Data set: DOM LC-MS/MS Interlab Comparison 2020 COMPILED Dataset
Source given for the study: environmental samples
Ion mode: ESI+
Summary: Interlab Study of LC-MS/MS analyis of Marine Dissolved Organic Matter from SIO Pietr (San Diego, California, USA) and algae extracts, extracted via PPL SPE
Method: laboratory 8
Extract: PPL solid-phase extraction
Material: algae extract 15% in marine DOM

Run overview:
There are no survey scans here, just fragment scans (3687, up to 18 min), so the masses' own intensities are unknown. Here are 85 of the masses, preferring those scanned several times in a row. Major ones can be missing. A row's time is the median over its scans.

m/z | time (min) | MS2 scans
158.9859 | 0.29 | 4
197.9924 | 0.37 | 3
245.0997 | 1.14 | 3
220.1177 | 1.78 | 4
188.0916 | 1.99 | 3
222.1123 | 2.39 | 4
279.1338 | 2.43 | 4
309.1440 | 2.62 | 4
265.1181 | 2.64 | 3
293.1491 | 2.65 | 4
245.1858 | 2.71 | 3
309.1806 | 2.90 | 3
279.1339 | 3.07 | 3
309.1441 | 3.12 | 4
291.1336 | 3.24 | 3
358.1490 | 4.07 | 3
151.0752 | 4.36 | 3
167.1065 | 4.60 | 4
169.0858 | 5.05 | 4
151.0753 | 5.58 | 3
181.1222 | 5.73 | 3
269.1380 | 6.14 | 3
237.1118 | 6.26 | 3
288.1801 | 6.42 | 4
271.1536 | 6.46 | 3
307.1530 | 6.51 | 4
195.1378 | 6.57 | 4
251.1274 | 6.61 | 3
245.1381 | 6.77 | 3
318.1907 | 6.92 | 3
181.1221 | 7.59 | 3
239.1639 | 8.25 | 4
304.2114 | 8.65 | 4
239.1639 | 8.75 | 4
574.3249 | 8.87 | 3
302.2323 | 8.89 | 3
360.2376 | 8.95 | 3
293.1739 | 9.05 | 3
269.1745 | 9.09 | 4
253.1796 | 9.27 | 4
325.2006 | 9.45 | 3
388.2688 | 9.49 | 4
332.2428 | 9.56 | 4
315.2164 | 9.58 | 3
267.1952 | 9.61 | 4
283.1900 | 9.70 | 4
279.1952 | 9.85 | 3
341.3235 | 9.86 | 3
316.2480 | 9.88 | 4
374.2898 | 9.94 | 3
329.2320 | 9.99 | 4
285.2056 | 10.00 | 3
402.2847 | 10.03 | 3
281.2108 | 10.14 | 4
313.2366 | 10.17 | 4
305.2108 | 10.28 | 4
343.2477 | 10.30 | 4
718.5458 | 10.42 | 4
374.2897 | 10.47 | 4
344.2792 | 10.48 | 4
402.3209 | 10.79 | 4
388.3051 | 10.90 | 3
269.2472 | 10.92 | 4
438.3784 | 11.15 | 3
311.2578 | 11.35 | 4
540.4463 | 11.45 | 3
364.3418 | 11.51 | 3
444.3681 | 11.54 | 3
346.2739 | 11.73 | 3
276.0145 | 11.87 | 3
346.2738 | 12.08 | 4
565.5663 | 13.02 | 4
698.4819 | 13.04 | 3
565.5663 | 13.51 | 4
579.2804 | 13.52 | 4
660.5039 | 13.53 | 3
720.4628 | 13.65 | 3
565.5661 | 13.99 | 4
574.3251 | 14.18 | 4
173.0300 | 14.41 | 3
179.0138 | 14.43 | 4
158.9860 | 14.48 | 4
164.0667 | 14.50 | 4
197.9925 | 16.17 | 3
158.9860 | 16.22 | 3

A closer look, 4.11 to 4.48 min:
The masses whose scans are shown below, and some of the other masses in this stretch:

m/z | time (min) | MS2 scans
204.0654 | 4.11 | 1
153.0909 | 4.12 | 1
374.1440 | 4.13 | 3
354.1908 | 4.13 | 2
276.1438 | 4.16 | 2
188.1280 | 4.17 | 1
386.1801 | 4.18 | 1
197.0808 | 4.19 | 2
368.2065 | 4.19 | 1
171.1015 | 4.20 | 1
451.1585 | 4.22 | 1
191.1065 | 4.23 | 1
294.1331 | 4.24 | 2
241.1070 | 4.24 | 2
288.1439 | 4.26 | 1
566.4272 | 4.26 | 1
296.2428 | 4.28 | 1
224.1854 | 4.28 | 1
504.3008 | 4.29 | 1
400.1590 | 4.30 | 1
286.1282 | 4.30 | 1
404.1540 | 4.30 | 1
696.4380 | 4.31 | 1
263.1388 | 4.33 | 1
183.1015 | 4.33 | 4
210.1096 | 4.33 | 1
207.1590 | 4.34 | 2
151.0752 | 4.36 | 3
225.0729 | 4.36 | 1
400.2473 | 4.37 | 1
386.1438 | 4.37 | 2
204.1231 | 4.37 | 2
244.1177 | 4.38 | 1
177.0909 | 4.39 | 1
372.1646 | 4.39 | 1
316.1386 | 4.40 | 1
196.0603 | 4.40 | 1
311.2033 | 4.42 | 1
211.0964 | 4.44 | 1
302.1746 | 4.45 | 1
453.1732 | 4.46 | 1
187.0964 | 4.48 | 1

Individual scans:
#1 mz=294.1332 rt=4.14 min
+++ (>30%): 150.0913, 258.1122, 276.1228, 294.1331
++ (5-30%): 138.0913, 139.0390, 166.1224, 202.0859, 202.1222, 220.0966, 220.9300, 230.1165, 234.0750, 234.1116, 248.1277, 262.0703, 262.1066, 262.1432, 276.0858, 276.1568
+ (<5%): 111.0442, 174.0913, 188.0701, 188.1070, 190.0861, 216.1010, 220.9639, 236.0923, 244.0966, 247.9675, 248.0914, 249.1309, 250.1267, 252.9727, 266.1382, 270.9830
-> Losses from the precursor: H2O to 276.1228, CH4O to 262.1066, 2 H2O to 258.1122, CH2O2 to 248.1277. Likely formula C15H19NO5 ([M+H]+, ion C15H20NO5+).

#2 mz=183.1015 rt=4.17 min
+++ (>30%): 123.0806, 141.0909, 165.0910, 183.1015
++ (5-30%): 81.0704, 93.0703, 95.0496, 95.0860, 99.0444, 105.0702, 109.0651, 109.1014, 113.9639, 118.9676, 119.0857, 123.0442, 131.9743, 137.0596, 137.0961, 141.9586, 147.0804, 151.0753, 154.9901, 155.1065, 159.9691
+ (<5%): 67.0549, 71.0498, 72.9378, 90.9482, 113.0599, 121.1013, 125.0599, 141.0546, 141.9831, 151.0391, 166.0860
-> The ion is C10H15O3+.

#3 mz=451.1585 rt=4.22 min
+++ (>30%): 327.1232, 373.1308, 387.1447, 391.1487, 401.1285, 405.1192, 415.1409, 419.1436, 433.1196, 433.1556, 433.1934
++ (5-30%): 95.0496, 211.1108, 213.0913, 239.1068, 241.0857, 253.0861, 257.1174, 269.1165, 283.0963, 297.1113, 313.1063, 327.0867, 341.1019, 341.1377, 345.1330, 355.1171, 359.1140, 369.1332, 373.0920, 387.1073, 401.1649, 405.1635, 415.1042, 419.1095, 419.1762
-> Losses from the precursor: CH2O2 + H2O to 387.1447. Low-mass fragments fit 95.0496 C6H7O+.

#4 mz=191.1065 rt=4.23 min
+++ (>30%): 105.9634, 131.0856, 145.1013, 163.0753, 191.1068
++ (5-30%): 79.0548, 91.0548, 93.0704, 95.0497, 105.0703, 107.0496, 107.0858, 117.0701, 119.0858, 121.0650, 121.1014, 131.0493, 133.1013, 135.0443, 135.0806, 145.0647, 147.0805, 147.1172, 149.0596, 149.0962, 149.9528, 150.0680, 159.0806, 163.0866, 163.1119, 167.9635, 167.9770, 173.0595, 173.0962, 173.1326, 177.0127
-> Losses from the precursor: C2H4 to 163.0753, C2H2O to 149.0962, CH2O2 to 145.1013, C2H4O2 to 131.0856. The ion is C12H15O2+.

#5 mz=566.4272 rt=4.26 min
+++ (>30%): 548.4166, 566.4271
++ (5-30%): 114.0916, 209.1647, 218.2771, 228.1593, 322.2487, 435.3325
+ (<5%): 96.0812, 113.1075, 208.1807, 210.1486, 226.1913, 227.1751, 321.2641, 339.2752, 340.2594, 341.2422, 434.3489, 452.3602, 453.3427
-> [M+H]+ of C30H55N5O5; best candidate, uncertain: O=C1CCCCCNC(=O)CCCCCNC(=O)CCCCCNC(=O)CCCCCNC(=O)CCCCCN1.
Candidates for C30H55N5O5 [M+H]+, with the chance of each:
  0.58 O=C1CCCCCNC(=O)CCCCCNC(=O)CCCCCNC(=O)CCCCCNC(=O)CCCCCN1
  0.42 none of these

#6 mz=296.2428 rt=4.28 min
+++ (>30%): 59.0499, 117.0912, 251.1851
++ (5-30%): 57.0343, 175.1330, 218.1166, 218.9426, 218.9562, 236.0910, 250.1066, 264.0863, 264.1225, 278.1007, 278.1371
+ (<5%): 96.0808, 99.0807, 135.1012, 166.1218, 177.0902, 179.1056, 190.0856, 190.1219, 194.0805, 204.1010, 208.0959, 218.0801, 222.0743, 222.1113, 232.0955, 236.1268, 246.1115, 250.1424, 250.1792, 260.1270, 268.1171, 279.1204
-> Losses from the precursor: C2H7N to 251.1851. Best ion formula, uncertain: C14H34NO5+.

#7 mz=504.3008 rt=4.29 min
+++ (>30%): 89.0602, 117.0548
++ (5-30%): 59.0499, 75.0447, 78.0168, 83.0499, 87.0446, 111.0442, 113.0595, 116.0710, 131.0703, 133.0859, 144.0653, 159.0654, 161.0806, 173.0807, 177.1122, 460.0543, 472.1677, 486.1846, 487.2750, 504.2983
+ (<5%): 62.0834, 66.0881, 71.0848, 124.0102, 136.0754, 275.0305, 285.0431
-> Losses from the precursor: NH3 to 487.2750. Likely COC(=O)COCCOCCOCCOCCOCCOCCOCCOCCOCCO (C21H42O12, [M+NH4]+). Class: Carboxylic acids and derivatives.
Candidates for C21H42O12 [M+NH4]+, with the chance of each:
  0.75 COC(=O)COCCOCCOCCOCCOCCOCCOCCOCCOCCO
  0.25 none of these

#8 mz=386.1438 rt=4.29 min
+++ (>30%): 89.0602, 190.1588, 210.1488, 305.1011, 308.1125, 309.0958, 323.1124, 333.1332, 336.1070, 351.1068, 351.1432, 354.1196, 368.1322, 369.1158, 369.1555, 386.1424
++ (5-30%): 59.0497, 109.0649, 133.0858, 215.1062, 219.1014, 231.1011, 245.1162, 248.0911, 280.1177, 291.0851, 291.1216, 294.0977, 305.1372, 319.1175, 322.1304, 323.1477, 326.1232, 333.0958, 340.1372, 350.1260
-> Losses from the precursor: CH4O to 354.1196, H2O + NH3 to 351.1068, C2H4O2 to 326.1232. Best ion formula, uncertain: C17H24NO9+.

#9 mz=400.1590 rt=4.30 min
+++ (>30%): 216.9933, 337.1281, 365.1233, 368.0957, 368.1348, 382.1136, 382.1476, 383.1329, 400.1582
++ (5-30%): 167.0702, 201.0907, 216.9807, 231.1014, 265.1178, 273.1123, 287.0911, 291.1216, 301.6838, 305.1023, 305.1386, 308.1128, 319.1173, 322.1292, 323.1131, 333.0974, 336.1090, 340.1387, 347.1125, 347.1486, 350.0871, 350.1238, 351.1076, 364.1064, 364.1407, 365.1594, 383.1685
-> Losses from the precursor: NH3 to 383.1329, CH4O to 368.1348, H2O + NH3 to 365.1233, C2H4O2 to 340.1387. Best ion formula, uncertain: C18H26NO9+. This scan alone may not settle the call.

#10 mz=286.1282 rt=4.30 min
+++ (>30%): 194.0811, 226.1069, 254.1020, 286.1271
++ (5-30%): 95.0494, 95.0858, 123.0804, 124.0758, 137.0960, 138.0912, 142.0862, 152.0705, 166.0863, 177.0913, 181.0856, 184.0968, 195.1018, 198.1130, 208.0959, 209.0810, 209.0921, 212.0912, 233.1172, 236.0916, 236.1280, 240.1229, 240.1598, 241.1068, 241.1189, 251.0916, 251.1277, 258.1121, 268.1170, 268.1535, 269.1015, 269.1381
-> Losses from the precursor: NH3 to 269.1015, CH4O to 254.1020, CH2O2 to 240.1229, C2H4O2 to 226.1069. Low-mass fragments fit 152.0705 C8H10NO2+, 142.0862 C7H12NO2+, 124.0758 C7H10NO+, 123.0804 C8H11O+, 95.0858 C7H11+.

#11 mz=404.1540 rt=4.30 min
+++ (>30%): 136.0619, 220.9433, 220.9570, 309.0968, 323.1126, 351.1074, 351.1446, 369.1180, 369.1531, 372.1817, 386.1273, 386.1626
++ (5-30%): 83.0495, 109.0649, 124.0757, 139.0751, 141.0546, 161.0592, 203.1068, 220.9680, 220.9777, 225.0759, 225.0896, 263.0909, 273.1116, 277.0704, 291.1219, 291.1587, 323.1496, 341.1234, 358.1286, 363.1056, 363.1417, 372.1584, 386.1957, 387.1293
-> Losses from the precursor: NH3 to 387.1293, H2O + NH3 to 369.1180. Low-mass fragments fit 141.0546 C7H9O3+, 136.0619 C5H6N5+, 124.0757 C7H10NO+, 109.0649 C7H9O+, 83.0495 C5H7O+.

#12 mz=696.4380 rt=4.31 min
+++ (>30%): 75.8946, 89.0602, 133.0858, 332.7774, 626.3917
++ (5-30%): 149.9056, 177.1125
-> [M+NH4]+ of C30H62O16; best candidate, uncertain: HO-PEG15-OH, OCCOCCOCCOCCOCCOCCOCCOCCOCCOCCOCCOCCOCCOCCOCCO.
Candidates for C30H62O16 [M+NH4]+, with the chance of each:
  0.59 HO-PEG15-OH, OCCOCCOCCOCCOCCOCCOCCOCCOCCOCCOCCOCCOCCOCCOCCO
  0.41 none of these

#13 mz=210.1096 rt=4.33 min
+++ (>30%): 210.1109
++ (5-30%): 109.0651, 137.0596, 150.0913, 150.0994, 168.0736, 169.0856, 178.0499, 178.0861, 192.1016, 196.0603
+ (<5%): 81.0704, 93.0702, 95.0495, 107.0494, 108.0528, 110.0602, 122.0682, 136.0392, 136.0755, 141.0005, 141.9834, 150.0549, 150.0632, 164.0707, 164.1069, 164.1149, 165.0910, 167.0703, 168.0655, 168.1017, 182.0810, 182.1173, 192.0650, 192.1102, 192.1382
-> Best ion formula, uncertain: C9H17NNaO3+. Another ion of the same compound would help confirm this.

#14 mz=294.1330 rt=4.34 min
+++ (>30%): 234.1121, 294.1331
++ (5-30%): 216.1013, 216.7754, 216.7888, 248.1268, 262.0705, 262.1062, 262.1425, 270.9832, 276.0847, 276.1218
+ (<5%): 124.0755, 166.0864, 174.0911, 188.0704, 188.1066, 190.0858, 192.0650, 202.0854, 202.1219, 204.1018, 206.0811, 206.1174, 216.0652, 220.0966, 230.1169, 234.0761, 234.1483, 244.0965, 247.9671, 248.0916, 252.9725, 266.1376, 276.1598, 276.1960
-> Losses from the precursor: C2H4O2 to 234.1121. The ion is C15H20NO5+. This scan alone may not settle the call.

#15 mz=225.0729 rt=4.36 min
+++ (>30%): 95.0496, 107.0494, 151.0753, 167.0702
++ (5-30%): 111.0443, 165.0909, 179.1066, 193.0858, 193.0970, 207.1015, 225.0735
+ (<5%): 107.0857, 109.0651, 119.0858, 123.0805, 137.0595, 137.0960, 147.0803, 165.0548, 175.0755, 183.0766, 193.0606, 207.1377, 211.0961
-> Best ion formula, uncertain: C9H14NaO5+. Another ion of the same compound would help confirm this.

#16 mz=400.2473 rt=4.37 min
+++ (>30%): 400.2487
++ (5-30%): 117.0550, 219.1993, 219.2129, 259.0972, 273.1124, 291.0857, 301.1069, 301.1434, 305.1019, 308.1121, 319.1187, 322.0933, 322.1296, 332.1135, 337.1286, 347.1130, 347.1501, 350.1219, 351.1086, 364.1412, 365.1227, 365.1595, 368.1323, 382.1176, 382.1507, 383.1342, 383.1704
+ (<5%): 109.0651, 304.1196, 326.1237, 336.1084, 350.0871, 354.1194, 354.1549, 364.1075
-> Low-mass fragments fit 117.0550 C5H9O3+, 109.0651 C7H9O+.

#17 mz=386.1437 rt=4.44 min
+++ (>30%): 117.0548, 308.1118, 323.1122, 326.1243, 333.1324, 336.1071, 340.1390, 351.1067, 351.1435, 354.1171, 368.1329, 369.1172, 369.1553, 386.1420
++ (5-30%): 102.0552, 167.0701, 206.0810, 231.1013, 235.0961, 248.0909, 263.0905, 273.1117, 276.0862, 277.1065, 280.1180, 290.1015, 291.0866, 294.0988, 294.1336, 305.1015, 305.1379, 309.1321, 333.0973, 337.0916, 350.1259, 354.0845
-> Losses from the precursor: NH3 to 369.1172, H2O + NH3 to 351.1067, CH2O2 to 340.1390, C2H4O2 to 326.1243. The ion is C17H24NO9+. This scan alone may not settle the call.

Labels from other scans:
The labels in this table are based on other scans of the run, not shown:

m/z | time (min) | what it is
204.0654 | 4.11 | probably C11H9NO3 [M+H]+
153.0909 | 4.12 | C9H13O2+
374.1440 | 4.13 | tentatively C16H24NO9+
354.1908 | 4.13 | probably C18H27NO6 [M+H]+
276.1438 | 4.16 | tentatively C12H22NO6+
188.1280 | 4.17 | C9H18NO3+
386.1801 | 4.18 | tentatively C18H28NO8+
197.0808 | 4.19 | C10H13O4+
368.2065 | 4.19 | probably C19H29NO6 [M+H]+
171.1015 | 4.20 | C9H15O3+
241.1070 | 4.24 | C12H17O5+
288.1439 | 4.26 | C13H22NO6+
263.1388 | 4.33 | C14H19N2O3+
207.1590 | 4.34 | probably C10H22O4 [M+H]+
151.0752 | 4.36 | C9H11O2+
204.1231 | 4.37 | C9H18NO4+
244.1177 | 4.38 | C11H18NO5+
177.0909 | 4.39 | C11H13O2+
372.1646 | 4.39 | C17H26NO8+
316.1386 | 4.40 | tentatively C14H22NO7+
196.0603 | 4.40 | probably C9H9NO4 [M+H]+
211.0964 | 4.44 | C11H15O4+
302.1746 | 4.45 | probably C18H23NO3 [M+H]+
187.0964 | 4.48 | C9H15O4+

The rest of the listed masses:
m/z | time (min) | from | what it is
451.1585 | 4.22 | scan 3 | unlabelled
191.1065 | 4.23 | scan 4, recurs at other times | C12H15O2+ (perhaps background, or a peak's tail)
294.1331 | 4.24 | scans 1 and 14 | probably C15H19NO5 [M+H]+
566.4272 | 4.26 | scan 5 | tentatively O=C1CCCCCNC(=O)CCCCCNC(=O)CCCCCNC(=O)CCCCCNC(=O)CCCCCN1, C30H55N5O5 [M+H]+, usually a lab contaminant
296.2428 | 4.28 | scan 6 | tentatively C14H34NO5+
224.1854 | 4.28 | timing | probably [M+NH4]+ of the molecule that gives 207.1590 (C10H22O4)
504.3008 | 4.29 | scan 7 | likely COC(=O)COCCOCCOCCOCCOCCOCCOCCOCCOCCO, C21H42O12 [M+NH4]+, usually a lab contaminant
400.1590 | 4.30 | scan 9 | tentatively C18H26NO9+
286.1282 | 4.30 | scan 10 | unlabelled
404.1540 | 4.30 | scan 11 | unlabelled
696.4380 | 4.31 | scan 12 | tentatively HO-PEG15-OH, C30H62O16 [M+NH4]+, usually a lab contaminant
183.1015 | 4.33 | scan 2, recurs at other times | C10H15O3+ (perhaps background, or a peak's tail)
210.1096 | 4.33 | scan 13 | tentatively C9H17NNaO3+
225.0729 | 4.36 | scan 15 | tentatively C9H14NaO5+
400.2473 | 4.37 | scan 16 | unlabelled
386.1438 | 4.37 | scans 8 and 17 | tentatively C17H24NO9+
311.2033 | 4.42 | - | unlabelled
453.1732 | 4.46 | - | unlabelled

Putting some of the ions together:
- At 4.34 min, 2 masses probably come from one molecule, C10H22O4: 207.1590 [M+H]+ and 224.1854 [M+NH4]+.